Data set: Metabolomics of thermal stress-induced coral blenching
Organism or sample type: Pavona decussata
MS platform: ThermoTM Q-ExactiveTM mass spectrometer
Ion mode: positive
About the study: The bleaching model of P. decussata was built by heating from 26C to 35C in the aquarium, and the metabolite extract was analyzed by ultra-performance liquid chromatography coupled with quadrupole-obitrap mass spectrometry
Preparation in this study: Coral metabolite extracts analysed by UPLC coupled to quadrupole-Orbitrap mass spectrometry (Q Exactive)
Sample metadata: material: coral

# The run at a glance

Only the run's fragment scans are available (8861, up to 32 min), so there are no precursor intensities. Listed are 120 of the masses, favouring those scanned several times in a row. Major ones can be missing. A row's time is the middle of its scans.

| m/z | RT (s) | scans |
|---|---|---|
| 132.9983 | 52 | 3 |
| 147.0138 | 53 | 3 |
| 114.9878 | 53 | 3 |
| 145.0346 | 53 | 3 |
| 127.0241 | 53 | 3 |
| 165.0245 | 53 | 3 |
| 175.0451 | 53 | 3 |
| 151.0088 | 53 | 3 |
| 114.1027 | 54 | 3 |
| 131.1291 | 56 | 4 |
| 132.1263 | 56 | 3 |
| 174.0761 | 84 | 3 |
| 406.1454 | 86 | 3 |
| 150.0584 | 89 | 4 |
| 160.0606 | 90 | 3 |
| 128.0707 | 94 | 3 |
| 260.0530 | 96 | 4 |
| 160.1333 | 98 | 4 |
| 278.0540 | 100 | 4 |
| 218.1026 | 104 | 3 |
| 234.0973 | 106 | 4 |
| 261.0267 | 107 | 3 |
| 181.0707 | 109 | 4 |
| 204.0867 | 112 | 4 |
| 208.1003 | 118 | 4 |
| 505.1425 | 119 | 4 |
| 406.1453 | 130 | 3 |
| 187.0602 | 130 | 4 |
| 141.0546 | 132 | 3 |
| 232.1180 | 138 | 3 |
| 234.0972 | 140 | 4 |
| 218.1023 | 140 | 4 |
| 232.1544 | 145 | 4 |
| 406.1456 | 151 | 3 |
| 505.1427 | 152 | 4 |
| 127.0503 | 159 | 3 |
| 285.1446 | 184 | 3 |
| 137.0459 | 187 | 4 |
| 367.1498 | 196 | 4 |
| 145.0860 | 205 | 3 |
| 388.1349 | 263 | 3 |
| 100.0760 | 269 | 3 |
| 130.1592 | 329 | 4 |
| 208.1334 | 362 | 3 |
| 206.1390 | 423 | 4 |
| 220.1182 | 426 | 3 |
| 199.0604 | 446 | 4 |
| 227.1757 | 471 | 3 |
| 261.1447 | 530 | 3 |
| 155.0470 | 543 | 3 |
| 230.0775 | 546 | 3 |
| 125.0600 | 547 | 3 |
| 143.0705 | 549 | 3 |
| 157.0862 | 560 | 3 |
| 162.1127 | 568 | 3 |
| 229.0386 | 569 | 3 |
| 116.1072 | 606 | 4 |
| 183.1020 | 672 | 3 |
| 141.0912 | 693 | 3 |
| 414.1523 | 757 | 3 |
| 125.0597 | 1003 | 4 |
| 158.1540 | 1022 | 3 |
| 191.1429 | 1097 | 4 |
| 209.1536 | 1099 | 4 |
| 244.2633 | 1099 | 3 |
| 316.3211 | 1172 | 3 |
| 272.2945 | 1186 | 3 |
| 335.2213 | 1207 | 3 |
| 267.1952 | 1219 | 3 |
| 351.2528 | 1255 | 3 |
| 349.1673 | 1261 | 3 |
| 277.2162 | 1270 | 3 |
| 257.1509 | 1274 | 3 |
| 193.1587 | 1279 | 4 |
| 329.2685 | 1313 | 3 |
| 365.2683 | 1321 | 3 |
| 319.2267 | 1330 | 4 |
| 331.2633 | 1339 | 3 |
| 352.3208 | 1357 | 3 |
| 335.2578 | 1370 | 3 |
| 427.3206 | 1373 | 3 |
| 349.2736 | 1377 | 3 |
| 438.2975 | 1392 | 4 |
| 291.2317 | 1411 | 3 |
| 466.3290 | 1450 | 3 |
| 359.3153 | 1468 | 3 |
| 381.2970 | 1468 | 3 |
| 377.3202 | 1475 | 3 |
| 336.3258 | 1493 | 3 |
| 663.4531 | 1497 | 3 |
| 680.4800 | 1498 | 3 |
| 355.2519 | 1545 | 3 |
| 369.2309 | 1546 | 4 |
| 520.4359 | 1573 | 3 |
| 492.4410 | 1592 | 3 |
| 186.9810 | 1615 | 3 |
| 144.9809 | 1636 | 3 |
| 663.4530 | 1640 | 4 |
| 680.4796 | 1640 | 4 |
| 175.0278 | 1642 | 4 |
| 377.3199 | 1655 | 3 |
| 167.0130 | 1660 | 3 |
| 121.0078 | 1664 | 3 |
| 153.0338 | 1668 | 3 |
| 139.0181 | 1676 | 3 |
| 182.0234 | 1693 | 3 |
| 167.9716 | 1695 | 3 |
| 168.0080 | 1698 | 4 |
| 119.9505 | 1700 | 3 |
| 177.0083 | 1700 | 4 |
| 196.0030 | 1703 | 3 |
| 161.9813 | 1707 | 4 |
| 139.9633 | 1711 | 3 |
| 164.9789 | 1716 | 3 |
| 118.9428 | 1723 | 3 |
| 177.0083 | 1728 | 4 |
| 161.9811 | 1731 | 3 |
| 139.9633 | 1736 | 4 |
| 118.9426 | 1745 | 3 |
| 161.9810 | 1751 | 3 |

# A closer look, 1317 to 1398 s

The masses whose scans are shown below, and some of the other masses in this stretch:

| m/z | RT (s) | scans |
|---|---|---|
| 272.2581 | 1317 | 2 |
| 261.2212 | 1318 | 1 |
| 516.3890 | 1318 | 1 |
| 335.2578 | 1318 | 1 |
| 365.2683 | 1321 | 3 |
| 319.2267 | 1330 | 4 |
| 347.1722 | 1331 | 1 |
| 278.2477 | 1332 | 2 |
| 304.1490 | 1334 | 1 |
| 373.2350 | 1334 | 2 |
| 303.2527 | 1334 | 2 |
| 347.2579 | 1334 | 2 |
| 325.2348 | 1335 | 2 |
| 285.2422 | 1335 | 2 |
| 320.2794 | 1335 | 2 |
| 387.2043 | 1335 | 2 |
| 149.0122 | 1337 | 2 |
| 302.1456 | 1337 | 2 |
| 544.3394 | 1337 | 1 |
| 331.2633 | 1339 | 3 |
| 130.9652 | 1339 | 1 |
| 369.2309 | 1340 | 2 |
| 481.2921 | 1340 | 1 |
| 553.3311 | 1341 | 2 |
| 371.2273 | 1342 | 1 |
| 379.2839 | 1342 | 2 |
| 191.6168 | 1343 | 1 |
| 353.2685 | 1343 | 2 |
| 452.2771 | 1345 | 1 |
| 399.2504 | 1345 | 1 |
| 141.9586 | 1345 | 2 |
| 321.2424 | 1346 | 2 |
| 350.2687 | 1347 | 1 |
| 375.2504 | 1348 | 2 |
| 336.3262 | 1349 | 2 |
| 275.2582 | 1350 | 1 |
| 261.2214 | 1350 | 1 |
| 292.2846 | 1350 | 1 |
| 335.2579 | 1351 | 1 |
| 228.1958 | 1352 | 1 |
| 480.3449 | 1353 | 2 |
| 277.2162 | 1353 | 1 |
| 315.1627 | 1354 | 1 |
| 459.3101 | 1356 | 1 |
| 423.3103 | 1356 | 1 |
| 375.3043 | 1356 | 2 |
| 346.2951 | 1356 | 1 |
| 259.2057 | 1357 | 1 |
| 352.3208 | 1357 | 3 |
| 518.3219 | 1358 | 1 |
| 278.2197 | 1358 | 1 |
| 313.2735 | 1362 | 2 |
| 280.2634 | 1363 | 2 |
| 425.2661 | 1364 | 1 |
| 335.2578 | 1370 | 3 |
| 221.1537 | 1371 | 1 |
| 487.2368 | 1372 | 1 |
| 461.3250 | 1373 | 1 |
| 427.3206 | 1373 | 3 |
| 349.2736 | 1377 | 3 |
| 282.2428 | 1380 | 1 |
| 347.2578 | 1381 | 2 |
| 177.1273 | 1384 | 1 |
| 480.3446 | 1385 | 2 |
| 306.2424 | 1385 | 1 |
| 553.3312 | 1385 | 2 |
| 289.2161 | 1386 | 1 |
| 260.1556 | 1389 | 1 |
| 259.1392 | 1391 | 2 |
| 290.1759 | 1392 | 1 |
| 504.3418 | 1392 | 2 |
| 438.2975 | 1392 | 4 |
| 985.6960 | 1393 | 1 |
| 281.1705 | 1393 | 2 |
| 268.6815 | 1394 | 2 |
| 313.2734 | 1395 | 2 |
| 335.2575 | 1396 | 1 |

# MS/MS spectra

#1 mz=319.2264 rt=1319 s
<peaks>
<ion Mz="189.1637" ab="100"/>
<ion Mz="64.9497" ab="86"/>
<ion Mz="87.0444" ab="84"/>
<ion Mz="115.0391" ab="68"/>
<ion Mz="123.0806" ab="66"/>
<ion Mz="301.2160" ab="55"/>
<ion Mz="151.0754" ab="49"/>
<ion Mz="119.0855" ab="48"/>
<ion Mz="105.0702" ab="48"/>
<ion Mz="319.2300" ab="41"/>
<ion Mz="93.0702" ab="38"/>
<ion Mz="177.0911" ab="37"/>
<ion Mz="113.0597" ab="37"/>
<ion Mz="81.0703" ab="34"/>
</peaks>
Ion C20H31O3+, likely [M+H]+ of C20H30O3; structure open. (p = 0.73).
Peak assignments:
  m/z 81.0703 C6H9+
  m/z 87.0444 C4H7O2+
  m/z 93.0702 C7H9+
  m/z 105.0702 C8H9+
  m/z 113.0597 C6H9O2+
  m/z 115.0391 C5H7O3+
  m/z 119.0855 C9H11+
  m/z 123.0806 C8H11O+ loss of C12H20O2
  m/z 151.0754 C9H11O2+ loss of C11H20O
  m/z 177.0911 C11H13O2+ loss of C9H18O
  m/z 189.1637 C14H21+ loss of C6H10O3
  m/z 301.2160 C20H29O2+ loss of H2O
  m/z 319.2300 precursor

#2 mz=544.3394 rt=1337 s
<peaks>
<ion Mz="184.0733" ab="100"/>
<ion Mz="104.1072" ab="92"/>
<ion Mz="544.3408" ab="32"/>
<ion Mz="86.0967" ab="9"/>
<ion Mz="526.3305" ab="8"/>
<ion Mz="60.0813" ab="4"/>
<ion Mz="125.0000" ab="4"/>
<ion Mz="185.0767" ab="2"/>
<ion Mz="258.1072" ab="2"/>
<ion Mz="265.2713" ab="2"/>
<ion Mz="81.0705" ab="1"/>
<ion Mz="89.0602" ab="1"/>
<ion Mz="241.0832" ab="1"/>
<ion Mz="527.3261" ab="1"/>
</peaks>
Fragments are those of a lysophosphatidylcholine. Mass fits LPC 20:4, C28H50NO7P, as [M+H]+.
Peak assignments:
  m/z 86.0967 C5H12N+
  m/z 104.1072 C5H14NO+
  m/z 184.0733 C5H15NO4P+
  m/z 526.3305 C28H49NO6P+ loss of H2O
  m/z 544.3408 precursor

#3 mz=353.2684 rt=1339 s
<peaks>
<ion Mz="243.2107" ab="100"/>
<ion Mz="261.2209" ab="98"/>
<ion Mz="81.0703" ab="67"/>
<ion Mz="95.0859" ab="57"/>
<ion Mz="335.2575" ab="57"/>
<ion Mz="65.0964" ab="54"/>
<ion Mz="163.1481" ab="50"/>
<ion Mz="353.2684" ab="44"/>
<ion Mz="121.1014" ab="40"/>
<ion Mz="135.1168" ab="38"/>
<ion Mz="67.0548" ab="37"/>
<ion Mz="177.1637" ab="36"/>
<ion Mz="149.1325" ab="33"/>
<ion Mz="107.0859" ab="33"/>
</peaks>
Tentatively the lipid MG 18:3 (C21H36O4, [M+H]+). (p = 0.56).
Peak assignments:
  m/z 67.0548 C5H7+
  m/z 81.0703 C6H9+
  m/z 95.0859 C7H11+
  m/z 107.0859 C8H11+
  m/z 121.1014 C9H13+
  m/z 135.1168 C10H15+
  m/z 149.1325 C11H17+
  m/z 163.1481 C12H19+ loss of C9H18O4
  m/z 177.1637 C13H21+ loss of C8H16O4
  m/z 243.2107 C18H27+
  m/z 261.2209 C18H29O+ loss of C3H8O3
  m/z 335.2575 C21H35O3+ loss of H2O
  m/z 353.2684 precursor

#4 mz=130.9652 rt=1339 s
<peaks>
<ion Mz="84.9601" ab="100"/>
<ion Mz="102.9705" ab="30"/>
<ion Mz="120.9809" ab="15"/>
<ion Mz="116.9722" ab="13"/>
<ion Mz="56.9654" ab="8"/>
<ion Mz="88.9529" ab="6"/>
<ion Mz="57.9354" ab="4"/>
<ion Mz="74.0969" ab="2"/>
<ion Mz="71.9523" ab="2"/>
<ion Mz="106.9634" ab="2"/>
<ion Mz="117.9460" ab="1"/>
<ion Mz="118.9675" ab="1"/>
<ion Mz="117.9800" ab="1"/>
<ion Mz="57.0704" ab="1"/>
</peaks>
Reads as inorganic or metal-containing ion. (p = 0.80)

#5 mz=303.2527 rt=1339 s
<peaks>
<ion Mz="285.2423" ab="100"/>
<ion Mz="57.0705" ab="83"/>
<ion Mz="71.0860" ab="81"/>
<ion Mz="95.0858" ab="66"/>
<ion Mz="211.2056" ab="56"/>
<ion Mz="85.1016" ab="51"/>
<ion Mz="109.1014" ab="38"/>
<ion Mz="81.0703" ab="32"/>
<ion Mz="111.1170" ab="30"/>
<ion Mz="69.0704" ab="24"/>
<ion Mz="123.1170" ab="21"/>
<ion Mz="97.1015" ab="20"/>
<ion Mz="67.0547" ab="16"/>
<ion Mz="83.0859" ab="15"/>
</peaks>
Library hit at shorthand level: MG 14:0 | C17H34O4 | [M+H]+. (monoacylglycerol).
Peak assignments:
  m/z 57.0705 C4H9+
  m/z 67.0547 C5H7+
  m/z 69.0704 C5H9+
  m/z 71.0860 C5H11+
  m/z 81.0703 C6H9+
  m/z 83.0859 C6H11+
  m/z 85.1016 C6H13+
  m/z 95.0858 C7H11+
  m/z 97.1015 C7H13+
  m/z 109.1014 C8H13+
  m/z 111.1170 C8H15+ loss of C9H20O4
  m/z 123.1170 C9H15+
  m/z 211.2056 C14H27O+ loss of C3H8O3
  m/z 285.2423 C17H33O3+ loss of H2O

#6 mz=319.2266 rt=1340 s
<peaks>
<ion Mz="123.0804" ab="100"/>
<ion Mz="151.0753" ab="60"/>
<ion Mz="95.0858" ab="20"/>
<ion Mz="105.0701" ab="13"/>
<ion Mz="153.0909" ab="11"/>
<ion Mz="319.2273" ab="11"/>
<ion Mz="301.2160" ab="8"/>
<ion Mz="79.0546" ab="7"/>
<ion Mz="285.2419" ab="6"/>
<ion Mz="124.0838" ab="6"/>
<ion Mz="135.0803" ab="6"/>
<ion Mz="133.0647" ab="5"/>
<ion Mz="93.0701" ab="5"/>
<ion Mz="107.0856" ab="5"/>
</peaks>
Composition C20H31O3+; not identified further. (p = 0.99).
Peak assignments:
  m/z 79.0546 C6H7+
  m/z 93.0701 C7H9+
  m/z 95.0858 C7H11+
  m/z 105.0701 C8H9+
  m/z 107.0856 C8H11+
  m/z 123.0804 C8H11O+ loss of C12H20O2
  m/z 133.0647 C9H9O+ loss of C11H22O2
  m/z 135.0803 C9H11O+ loss of C11H20O2
  m/z 151.0753 C9H11O2+ loss of C11H20O
  m/z 153.0909 C9H13O2+ loss of C11H18O
  m/z 301.2160 C20H29O2+ loss of H2O
  m/z 319.2273 precursor

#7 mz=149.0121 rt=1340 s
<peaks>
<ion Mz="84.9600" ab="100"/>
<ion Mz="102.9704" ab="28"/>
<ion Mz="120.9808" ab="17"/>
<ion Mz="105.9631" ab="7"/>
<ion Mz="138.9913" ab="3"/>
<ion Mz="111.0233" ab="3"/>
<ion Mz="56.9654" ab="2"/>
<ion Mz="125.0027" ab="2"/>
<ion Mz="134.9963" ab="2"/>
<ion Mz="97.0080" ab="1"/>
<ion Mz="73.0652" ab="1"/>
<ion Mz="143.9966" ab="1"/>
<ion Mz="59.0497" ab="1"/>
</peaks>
Probably not a sample metabolite as such: calcium adduct ion, CaC3H9O4+. (p = 0.72)

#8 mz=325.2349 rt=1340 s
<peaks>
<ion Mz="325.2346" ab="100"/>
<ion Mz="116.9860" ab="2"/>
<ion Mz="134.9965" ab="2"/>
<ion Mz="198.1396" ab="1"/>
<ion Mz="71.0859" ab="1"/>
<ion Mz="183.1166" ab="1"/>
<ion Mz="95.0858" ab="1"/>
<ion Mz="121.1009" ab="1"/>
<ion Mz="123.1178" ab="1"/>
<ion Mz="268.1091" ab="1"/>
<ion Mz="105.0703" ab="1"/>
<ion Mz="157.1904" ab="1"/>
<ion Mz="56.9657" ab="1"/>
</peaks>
Comes out with scan 5, and together they fit one molecule, C17H34O4, as [M+H]+ there and [M+Na]+ here. So this ion is probably C17H34NaO4+.

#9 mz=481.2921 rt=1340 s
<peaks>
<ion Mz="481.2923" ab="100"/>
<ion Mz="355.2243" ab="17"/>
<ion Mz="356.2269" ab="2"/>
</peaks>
Best ion formula, uncertain: C28H42NaO5+. (p = 0.81). Class: Prenol lipids.
Peak assignments:
  m/z 355.2243 C21H32NaO3+ loss of C7H10O2
  m/z 481.2923 precursor
Chance of each structure for C28H42O5 [M+Na]+:
  Chaxine B, CC(C)C(C)C=CC(C)C1CCC2C(=CC(=O)OC3(C)CCC(O)CC3=O)C(=O)CCC21C 11%
  none of these 89%

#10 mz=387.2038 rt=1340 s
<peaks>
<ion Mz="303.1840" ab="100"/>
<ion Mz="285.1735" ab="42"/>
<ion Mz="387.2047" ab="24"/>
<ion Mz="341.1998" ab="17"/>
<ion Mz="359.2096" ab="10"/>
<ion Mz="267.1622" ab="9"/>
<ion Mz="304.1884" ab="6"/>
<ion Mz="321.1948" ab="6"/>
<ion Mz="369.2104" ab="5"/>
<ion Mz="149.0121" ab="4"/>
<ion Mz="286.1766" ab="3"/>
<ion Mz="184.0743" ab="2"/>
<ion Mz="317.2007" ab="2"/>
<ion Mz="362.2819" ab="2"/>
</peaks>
Precursor loses CO to 359.2096, CH2O2 to 341.1998. Formula: undetermined. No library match.

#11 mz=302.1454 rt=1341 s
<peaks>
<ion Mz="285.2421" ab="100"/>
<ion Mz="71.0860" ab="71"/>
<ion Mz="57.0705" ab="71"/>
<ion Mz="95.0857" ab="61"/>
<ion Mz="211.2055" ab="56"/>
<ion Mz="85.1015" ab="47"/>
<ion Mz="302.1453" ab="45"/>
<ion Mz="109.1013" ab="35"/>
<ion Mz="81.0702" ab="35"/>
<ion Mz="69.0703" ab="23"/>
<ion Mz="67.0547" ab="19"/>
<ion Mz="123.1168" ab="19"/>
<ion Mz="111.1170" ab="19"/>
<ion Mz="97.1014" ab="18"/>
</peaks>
Fragments with one fitting formula: 97.1014 C7H13+, 95.0857 C7H11+, 85.1015 C6H13+, 81.0702 C6H9+, 71.0860 C5H11+, 69.0703 C5H9+, 67.0547 C5H7+, 57.0705 C4H9+. Formula: undetermined. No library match.

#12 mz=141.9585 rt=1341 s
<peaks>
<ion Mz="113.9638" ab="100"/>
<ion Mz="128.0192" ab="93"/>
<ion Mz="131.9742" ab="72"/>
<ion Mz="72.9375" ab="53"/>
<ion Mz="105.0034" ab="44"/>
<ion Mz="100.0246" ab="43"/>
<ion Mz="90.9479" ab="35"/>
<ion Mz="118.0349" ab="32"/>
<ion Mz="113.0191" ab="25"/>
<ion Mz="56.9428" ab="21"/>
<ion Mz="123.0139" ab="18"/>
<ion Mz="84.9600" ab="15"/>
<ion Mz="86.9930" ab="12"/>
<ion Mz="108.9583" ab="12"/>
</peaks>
Probably not a sample metabolite as such: iron adduct ion, FeC3H4NO2+. (p = 0.93)

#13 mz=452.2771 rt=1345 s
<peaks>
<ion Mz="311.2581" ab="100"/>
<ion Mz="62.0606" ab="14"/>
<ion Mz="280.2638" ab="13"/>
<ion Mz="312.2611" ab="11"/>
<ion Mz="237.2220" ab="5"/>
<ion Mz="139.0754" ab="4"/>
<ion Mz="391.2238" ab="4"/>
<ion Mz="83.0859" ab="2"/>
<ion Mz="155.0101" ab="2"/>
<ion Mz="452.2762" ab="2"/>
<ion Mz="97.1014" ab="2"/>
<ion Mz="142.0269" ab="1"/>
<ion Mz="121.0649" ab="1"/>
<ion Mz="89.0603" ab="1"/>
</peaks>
LPE 16:1, C21H42NO7P, [M+H]+; lysophosphatidylethanolamine by its class-specific fragments.
Peak assignments:
  m/z 62.0606 C2H8NO+
  m/z 139.0754 C8H11O2+
  m/z 237.2220 C16H29O+
  m/z 280.2638 C18H34NO+ loss of C3H9O6P
  m/z 311.2581 C19H35O3+ loss of C2H8NO4P
  m/z 452.2762 precursor

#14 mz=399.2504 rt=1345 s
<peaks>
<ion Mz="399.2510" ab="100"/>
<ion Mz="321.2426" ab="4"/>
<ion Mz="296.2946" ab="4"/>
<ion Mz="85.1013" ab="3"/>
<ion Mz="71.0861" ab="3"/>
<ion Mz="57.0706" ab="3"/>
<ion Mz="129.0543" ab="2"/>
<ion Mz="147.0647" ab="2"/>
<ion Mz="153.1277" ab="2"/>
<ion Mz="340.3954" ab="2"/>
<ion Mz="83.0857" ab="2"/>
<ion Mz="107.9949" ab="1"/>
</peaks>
Composition C23H36NaO4+; not identified further. This ion alone may not settle the call. (p = 0.92).
Peak assignments:
  m/z 57.0706 C4H9+
  m/z 71.0861 C5H11+
  m/z 83.0857 C6H11+
  m/z 85.1013 C6H13+
  m/z 129.0543 C6H9O3+
  m/z 147.0647 C6H11O4+
  m/z 153.1277 C10H17O+
  m/z 321.2426 C20H33O3+ loss of C3H3NaO
  m/z 399.2510 precursor

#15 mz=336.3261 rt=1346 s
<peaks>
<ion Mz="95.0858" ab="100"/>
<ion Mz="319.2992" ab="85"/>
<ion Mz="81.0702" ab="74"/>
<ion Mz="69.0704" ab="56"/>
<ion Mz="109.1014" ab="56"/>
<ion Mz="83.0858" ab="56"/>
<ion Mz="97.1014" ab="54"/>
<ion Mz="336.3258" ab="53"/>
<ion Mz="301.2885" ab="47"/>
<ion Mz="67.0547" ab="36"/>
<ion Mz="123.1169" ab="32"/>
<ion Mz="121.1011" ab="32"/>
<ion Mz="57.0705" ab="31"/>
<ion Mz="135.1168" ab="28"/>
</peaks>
Tentatively the lipid FA 22:2 amide (C22H41NO, [M+H]+). (p = 0.91).
Peak assignments:
  m/z 57.0705 C4H9+
  m/z 67.0547 C5H7+
  m/z 69.0704 C5H9+
  m/z 81.0702 C6H9+
  m/z 83.0858 C6H11+
  m/z 95.0858 C7H11+
  m/z 97.1014 C7H13+
  m/z 109.1014 C8H13+
  m/z 121.1011 C9H13+
  m/z 123.1169 C9H15+
  m/z 135.1168 C10H15+
  m/z 301.2885 C22H37+ loss of H2O + NH3
  m/z 319.2992 C22H39O+ loss of NH3
  m/z 336.3258 precursor

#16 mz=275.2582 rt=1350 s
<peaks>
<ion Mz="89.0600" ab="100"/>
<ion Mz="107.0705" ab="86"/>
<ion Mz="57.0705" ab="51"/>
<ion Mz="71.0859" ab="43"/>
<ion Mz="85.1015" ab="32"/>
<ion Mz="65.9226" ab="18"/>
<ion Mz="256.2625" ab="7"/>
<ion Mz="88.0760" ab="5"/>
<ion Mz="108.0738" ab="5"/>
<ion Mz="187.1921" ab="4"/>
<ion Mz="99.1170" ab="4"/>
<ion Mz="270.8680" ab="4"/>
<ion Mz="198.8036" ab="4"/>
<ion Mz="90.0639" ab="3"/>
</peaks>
Likely 2-(2-dodecoxyethoxy)ethanol, CCCCCCCCCCCCOCCOCCO or a close isomer (C16H34O3, [M+H]+). (p = 0.76). Class: Organooxygen compounds.
Peak assignments:
  m/z 57.0705 C4H9+
  m/z 71.0859 C5H11+
  m/z 85.1015 C6H13+ loss of C10H22O3
  m/z 99.1170 C7H15+ loss of C9H20O3
  m/z 107.0705 C4H11O3+ loss of C12H24

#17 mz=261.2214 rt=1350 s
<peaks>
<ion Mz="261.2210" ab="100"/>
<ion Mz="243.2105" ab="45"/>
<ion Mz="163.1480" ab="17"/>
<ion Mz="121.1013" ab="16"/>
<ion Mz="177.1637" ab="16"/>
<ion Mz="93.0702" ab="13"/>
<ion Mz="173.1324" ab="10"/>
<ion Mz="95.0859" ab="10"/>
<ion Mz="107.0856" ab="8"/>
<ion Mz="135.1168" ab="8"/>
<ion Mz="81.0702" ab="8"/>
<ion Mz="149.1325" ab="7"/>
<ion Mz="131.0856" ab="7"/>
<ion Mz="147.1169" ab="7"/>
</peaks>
Composition C18H29O+; not identified further. May be an in-source fragment. (p = 1.00).
Peak assignments:
  m/z 81.0702 C6H9+ loss of C12H20O
  m/z 93.0702 C7H9+ loss of C11H20O
  m/z 95.0859 C7H11+ loss of C11H18O
  m/z 107.0856 C8H11+ loss of C10H18O
  m/z 121.1013 C9H13+ loss of C9H16O
  m/z 131.0856 C10H11+ loss of C8H18O
  m/z 135.1168 C10H15+ loss of C8H14O
  m/z 147.1169 C11H15+ loss of C7H14O
  m/z 149.1325 C11H17+ loss of C7H12O
  m/z 163.1480 C12H19+ loss of C6H10O
  m/z 173.1324 C13H17+ loss of C5H12O
  m/z 177.1637 C13H21+ loss of C5H8O
  m/z 243.2105 C18H27+ loss of H2O
  m/z 261.2210 precursor

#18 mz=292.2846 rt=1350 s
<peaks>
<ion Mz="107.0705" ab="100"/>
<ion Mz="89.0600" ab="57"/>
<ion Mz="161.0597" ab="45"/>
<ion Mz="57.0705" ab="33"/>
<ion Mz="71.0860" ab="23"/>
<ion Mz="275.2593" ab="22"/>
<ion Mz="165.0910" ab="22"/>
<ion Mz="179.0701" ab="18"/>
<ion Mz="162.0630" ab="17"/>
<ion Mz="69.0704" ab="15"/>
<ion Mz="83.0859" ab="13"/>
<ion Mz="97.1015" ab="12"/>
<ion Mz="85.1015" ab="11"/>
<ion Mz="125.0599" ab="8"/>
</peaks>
Appears at about the same time as scan 16, and together they fit one molecule, C16H34O3, as [M+H]+ there and [M+NH4]+ here. The ion is then C16H38NO3+.
Peak assignments:
  m/z 57.0705 C4H9+
  m/z 69.0704 C5H9+
  m/z 71.0860 C5H11+
  m/z 83.0859 C6H11+
  m/z 85.1015 C6H13+
  m/z 97.1015 C7H13+
  m/z 107.0705 C4H11O3+ loss of C12H27N
  m/z 275.2593 C16H35O3+ loss of NH3
Chance of each structure for C16H34O3 [M+NH4]+:
  2-(2-dodecoxyethoxy)ethanol, CCCCCCCCCCCCOCCOCCO 40%
  2-[2-(9-methylundecoxy)ethoxy]ethanol, CCC(C)CCCCCCCCOCCOCCO 4%
  none of these 56%

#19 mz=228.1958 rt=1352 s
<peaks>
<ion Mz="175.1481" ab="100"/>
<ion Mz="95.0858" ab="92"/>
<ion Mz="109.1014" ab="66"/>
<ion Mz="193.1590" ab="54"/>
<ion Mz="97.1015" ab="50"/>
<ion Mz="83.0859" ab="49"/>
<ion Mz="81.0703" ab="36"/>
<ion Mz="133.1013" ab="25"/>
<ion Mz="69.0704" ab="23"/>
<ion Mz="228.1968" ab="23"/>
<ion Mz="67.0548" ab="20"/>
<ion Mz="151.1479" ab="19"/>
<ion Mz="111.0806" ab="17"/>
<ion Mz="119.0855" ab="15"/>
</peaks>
Composition C13H26NO2+; not identified further. (p = 1.00). Class: Fatty Acyls.
Peak assignments:
  m/z 67.0548 C5H7+ loss of C8H19NO2
  m/z 69.0704 C5H9+ loss of C8H17NO2
  m/z 81.0703 C6H9+ loss of C7H17NO2
  m/z 83.0859 C6H11+ loss of C7H15NO2
  m/z 95.0858 C7H11+ loss of C6H15NO2
  m/z 97.1015 C7H13+ loss of C6H13NO2
  m/z 109.1014 C8H13+ loss of C5H13NO2
  m/z 111.0806 C7H11O+ loss of C6H15NO
  m/z 119.0855 C9H11+
  m/z 133.1013 C10H13+
  m/z 151.1479 C11H19+ loss of C2H7NO2
  m/z 175.1481 C13H19+ loss of 2 H2O + NH3
  m/z 193.1590 C13H21O+ loss of H2O + NH3
  m/z 228.1968 precursor

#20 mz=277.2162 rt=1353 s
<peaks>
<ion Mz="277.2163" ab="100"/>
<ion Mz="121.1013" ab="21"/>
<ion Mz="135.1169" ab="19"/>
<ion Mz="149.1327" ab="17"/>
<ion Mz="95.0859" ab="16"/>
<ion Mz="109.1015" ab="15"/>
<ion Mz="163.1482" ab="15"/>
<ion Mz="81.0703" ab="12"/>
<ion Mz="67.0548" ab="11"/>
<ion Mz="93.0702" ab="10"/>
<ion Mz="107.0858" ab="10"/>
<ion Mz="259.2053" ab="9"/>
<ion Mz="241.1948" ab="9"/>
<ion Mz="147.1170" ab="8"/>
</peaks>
Composition C18H29O2+; not identified further. (p = 1.00).
Peak assignments:
  m/z 67.0548 C5H7+
  m/z 81.0703 C6H9+ loss of C12H20O2
  m/z 93.0702 C7H9+ loss of C11H20O2
  m/z 95.0859 C7H11+ loss of C11H18O2
  m/z 107.0858 C8H11+ loss of C10H18O2
  m/z 109.1015 C8H13+ loss of C10H16O2
  m/z 121.1013 C9H13+ loss of C9H16O2
  m/z 135.1169 C10H15+ loss of C8H14O2
  m/z 147.1170 C11H15+ loss of C7H14O2
  m/z 149.1327 C11H17+ loss of C7H12O2
  m/z 163.1482 C12H19+ loss of C6H10O2
  m/z 241.1948 C18H25+ loss of 2 H2O
  m/z 259.2053 C18H27O+ loss of H2O
  m/z 277.2163 precursor

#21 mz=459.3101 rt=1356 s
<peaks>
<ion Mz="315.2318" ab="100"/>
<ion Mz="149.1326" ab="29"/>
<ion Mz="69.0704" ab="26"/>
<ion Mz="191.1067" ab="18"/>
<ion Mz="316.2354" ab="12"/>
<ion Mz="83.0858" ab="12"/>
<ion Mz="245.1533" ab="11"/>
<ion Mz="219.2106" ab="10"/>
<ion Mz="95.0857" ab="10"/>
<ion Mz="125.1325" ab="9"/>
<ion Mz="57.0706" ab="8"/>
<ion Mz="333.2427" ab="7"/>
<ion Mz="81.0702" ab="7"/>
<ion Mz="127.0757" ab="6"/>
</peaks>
[M+H]+ of C28H42O5; a weak lead is Chaxine B, CC(C)C(C)C=CC(C)C1CCC2C(=CC(=O)OC3(C)CCC(O)CC3=O)C(=O)CCC21C or something close to it. (p = 0.51). Class: Prenol lipids.
Peak assignments:
  m/z 57.0706 C4H9+
  m/z 69.0704 C5H9+
  m/z 81.0702 C6H9+
  m/z 83.0858 C6H11+
  m/z 95.0857 C7H11+
  m/z 125.1325 C9H17+
  m/z 127.0757 C7H11O2+
  m/z 149.1326 C11H17+
  m/z 191.1067 C12H15O2+
  m/z 219.2106 C16H27+
  m/z 245.1533 C16H21O2+
  m/z 315.2318 C21H31O2+ loss of C7H12O3
  m/z 333.2427 C21H33O3+ loss of C7H10O2
Chance of each structure for C28H42O5 [M+H]+:
  Chaxine B, CC(C)C(C)C=CC(C)C1CCC2C(=CC(=O)OC3(C)CCC(O)CC3=O)C(=O)CCC21C 41%
  CC(C)C(C)C=CC(C)C1CCC2C(=CC(=O)OC3CCC(C)(O)C(=O)C3)C(=O)CCC21C 16%
  none of these 43%

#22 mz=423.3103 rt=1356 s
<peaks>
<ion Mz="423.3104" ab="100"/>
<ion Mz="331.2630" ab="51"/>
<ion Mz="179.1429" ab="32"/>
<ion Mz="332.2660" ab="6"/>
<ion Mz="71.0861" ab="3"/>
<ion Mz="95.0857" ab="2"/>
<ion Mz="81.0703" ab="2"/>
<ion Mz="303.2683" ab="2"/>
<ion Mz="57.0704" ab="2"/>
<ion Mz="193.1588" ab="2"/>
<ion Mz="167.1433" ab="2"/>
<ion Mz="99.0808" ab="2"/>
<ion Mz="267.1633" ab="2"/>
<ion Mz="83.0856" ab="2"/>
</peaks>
Composition C25H43O5+; not identified further. (p = 0.98).
Peak assignments:
  m/z 71.0861 C5H11+
  m/z 81.0703 C6H9+
  m/z 95.0857 C7H11+
  m/z 179.1429 C12H19O+
  m/z 303.2683 C21H35O+ loss of C4H8O4
  m/z 331.2630 C22H35O2+ loss of C3H8O3
  m/z 423.3104 precursor

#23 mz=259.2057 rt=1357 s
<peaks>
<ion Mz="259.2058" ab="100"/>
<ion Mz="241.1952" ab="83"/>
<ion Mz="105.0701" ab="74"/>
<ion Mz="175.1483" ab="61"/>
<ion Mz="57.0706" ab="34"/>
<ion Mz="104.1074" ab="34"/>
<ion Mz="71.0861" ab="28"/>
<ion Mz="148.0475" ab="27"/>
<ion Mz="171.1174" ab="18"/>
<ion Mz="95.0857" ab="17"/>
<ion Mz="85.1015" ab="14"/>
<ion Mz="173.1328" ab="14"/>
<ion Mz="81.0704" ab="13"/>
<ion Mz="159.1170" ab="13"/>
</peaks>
Composition C18H27O+; not identified further. (p = 1.00).
Peak assignments:
  m/z 57.0706 C4H9+
  m/z 71.0861 C5H11+ loss of C13H16O
  m/z 81.0704 C6H9+ loss of C12H18O
  m/z 85.1015 C6H13+ loss of C12H14O
  m/z 95.0857 C7H11+ loss of C11H16O
  m/z 105.0701 C8H9+ loss of C10H18O
  m/z 159.1170 C12H15+ loss of C6H12O
  m/z 171.1174 C13H15+ loss of C5H12O
  m/z 173.1328 C13H17+ loss of C5H10O
  m/z 175.1483 C13H19+ loss of C5H8O
  m/z 241.1952 C18H25+ loss of H2O
  m/z 259.2058 precursor

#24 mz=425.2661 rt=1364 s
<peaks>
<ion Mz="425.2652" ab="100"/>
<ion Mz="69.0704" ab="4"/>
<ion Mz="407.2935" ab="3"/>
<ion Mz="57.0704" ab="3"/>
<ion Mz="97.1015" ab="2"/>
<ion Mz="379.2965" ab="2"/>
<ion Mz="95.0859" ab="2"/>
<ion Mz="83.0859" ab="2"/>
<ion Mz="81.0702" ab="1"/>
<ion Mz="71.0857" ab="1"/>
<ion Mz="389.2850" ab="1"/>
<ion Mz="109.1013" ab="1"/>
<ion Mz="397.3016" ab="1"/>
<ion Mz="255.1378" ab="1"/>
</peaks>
Best ion formula, uncertain: C25H38NaO4+. This ion alone may not settle the call. (p = 0.82).
Peak assignments:
  m/z 57.0704 C4H9+
  m/z 69.0704 C5H9+
  m/z 71.0857 C5H11+
  m/z 81.0702 C6H9+
  m/z 83.0859 C6H11+
  m/z 95.0859 C7H11+
  m/z 97.1015 C7H13+
  m/z 109.1013 C8H13+
  m/z 255.1378 C17H19O2+
  m/z 425.2652 precursor

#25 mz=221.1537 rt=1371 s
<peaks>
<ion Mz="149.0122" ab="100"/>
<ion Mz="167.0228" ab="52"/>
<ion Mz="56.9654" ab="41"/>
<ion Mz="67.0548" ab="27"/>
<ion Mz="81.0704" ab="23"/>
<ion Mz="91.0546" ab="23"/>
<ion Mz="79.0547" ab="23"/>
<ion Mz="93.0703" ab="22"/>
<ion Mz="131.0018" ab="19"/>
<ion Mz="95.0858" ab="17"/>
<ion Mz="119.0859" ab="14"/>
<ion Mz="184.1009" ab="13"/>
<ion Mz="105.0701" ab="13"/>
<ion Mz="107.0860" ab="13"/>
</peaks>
Best ion formula, uncertain: C14H21O2+. Some main peaks are unassigned, so the spectrum may be mixed.

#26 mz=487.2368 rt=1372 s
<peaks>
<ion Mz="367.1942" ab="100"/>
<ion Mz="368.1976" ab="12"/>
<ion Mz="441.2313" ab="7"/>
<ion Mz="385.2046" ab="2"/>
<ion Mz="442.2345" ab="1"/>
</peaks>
Tentative formulas, best first: C25H35N4O4S+ 0.08; C24H39O8S+ 0.08. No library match.

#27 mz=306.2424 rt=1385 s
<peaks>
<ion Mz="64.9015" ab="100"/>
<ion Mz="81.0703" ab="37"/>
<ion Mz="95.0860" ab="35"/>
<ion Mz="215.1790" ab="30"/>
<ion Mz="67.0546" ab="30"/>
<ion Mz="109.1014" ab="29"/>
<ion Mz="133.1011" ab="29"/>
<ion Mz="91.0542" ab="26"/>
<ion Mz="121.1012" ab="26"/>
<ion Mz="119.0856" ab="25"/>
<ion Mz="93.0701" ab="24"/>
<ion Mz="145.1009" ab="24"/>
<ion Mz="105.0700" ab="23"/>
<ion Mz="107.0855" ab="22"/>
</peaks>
Composition C19H32NO2+; not identified further. (p = 0.94).
Peak assignments:
  m/z 67.0546 C5H7+
  m/z 81.0703 C6H9+
  m/z 91.0542 C7H7+
  m/z 93.0701 C7H9+
  m/z 95.0860 C7H11+
  m/z 105.0700 C8H9+
  m/z 107.0855 C8H11+ loss of C11H21NO2
  m/z 109.1014 C8H13+ loss of C11H19NO2
  m/z 119.0856 C9H11+ loss of C10H21NO2
  m/z 121.1012 C9H13+ loss of C10H19NO2
  m/z 133.1011 C10H13+ loss of C9H19NO2
  m/z 145.1009 C11H13+ loss of C8H19NO2
  m/z 215.1790 C16H23+ loss of C3H9NO2

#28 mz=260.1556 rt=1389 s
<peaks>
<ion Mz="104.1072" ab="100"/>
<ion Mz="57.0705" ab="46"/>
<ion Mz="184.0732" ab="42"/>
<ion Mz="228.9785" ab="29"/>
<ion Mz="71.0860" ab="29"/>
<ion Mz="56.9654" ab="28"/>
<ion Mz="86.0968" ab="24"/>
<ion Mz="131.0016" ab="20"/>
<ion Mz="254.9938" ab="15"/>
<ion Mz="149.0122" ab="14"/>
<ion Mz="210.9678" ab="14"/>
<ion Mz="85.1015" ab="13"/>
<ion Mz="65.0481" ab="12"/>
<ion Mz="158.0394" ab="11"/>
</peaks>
Fragments with one fitting formula: 57.0705 C4H9+. Formula: undetermined. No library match.

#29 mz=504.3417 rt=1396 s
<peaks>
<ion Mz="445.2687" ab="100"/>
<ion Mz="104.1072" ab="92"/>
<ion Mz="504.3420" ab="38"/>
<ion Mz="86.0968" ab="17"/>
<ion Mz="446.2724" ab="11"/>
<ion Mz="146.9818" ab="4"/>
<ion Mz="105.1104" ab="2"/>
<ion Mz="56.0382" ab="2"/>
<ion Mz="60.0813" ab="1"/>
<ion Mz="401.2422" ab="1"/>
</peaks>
Tentatively the lipid LPC O-16:0 (C24H52NO6P, [M+Na]+). (p = 0.64).
Peak assignments:
  m/z 86.0968 C5H12N+
  m/z 104.1072 C5H14NO+
  m/z 445.2687 C21H43NaO6P+ loss of C3H9N
  m/z 504.3420 precursor

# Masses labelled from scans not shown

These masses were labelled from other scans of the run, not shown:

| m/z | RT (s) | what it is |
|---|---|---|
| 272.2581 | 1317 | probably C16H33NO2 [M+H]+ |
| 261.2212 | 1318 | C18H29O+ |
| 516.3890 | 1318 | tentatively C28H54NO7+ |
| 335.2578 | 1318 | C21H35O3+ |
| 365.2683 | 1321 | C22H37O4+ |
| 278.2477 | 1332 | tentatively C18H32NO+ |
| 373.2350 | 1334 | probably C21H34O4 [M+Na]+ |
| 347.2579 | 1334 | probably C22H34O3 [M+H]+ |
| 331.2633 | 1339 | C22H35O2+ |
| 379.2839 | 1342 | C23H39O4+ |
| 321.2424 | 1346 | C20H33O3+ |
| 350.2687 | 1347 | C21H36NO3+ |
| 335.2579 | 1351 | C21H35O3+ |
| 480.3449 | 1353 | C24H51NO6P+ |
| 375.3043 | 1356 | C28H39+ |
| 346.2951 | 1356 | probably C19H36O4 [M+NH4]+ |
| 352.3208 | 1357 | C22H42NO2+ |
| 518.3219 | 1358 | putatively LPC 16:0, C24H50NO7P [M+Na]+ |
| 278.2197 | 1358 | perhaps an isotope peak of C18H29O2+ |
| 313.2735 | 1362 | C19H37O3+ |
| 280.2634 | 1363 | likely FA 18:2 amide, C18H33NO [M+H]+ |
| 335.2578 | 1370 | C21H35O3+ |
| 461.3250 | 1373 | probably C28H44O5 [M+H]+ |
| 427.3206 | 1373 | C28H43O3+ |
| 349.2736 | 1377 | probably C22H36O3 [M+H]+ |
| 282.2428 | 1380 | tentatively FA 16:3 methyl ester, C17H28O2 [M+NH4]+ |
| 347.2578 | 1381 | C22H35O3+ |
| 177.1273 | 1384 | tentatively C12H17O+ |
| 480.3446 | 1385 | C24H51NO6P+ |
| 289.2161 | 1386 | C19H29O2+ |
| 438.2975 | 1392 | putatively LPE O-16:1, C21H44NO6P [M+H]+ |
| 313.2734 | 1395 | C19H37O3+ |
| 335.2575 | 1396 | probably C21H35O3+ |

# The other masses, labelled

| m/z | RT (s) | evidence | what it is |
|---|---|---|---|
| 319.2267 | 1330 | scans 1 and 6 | probably C20H30O3 [M+H]+ |
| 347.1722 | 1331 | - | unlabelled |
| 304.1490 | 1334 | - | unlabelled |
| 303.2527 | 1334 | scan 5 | putatively MG 14:0, C17H34O4 [M+H]+ |
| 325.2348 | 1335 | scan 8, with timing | probably [M+Na]+ of the molecule that gives 303.2527 (putatively MG 14:0) |
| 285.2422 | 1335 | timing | probably [M+H-H2O]+ of the molecule that gives 303.2527 (putatively MG 14:0) |
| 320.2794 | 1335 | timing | probably [M+NH4]+ of the molecule that gives 303.2527 (putatively MG 14:0) |
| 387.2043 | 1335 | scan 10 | unlabelled |
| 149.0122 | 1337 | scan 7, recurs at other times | probably a calcium adduct ion (perhaps background, or a peak's tail) |
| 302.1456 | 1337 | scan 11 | unlabelled |
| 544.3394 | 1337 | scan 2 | LPC 20:4, C28H50NO7P [M+H]+ |
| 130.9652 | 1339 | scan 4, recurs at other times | probably an inorganic or metal-containing ion (perhaps background, or a peak's tail) |
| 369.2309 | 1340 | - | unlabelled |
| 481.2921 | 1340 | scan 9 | tentatively C28H42NaO5+ |
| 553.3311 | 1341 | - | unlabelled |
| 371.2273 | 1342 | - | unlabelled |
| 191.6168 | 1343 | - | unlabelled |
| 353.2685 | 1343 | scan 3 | tentatively MG 18:3, C21H36O4 [M+H]+ |
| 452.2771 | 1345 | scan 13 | LPE 16:1, C21H42NO7P [M+H]+ |
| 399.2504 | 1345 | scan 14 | probably C23H36NaO4+ |
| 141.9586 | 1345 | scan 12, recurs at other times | probably an iron adduct ion (perhaps background, or a peak's tail) |
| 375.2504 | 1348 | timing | probably [M+Na]+ of the molecule that gives 353.2685 (tentatively MG 18:3) |
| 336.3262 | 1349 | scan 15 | tentatively FA 22:2 amide, C22H41NO [M+H]+, usually a lab contaminant |
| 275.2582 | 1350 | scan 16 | likely 2-(2-dodecoxyethoxy)ethanol or an isomer, C16H34O3 [M+H]+, usually a lab contaminant |
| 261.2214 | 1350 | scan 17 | C18H29O+ |
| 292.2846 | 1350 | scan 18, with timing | probably [M+NH4]+ of the molecule that gives 275.2582 (likely 2-(2-dodecoxyethoxy)ethanol or an isomer), usually a lab contaminant |
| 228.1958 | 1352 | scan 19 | C13H26NO2+ |
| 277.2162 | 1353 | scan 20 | C18H29O2+ |
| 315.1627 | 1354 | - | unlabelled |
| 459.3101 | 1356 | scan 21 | tentatively Chaxine B or an isomer, C28H42O5 [M+H]+ |
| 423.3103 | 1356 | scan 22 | C25H43O5+ |
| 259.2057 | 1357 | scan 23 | C18H27O+ |
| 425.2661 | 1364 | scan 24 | tentatively C25H38NaO4+ |
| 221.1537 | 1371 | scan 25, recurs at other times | tentatively C14H21O2+ (the spectrum may be mixed) (perhaps background, or a peak's tail) |
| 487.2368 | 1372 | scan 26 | unlabelled |
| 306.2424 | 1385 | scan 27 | C19H32NO2+ |
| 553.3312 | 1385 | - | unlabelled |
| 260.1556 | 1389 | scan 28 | unlabelled |
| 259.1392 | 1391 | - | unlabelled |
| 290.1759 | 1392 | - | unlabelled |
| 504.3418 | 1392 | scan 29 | tentatively LPC O-16:0, C24H52NO6P [M+Na]+ |
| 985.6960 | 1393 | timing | probably [2M+Na]+ of the molecule that gives 504.3418 (tentatively LPC O-16:0) |
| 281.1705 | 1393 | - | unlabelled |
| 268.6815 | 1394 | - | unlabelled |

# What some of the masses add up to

- At 1334 s, 4 masses probably come from one molecule, putatively MG 14:0 (C17H34O4): 303.2527 [M+H]+, 325.2348 [M+Na]+, 320.2794 [M+NH4]+ and 285.2422 [M+H-H2O]+.
- At 1343 s, 2 masses probably come from one molecule, tentatively MG 18:3 (C21H36O4): 353.2685 [M+H]+ and 375.2504 [M+Na]+.
- At 1350 s, 2 masses probably come from one molecule, likely 2-(2-dodecoxyethoxy)ethanol or an isomer (C16H34O3), usually a lab contaminant: 275.2582 [M+H]+ and 292.2846 [M+NH4]+.
- At 1392 s, 2 masses probably come from one molecule, tentatively LPC O-16:0 (C24H52NO6P): 504.3418 [M+Na]+ and 985.6960 [2M+Na]+.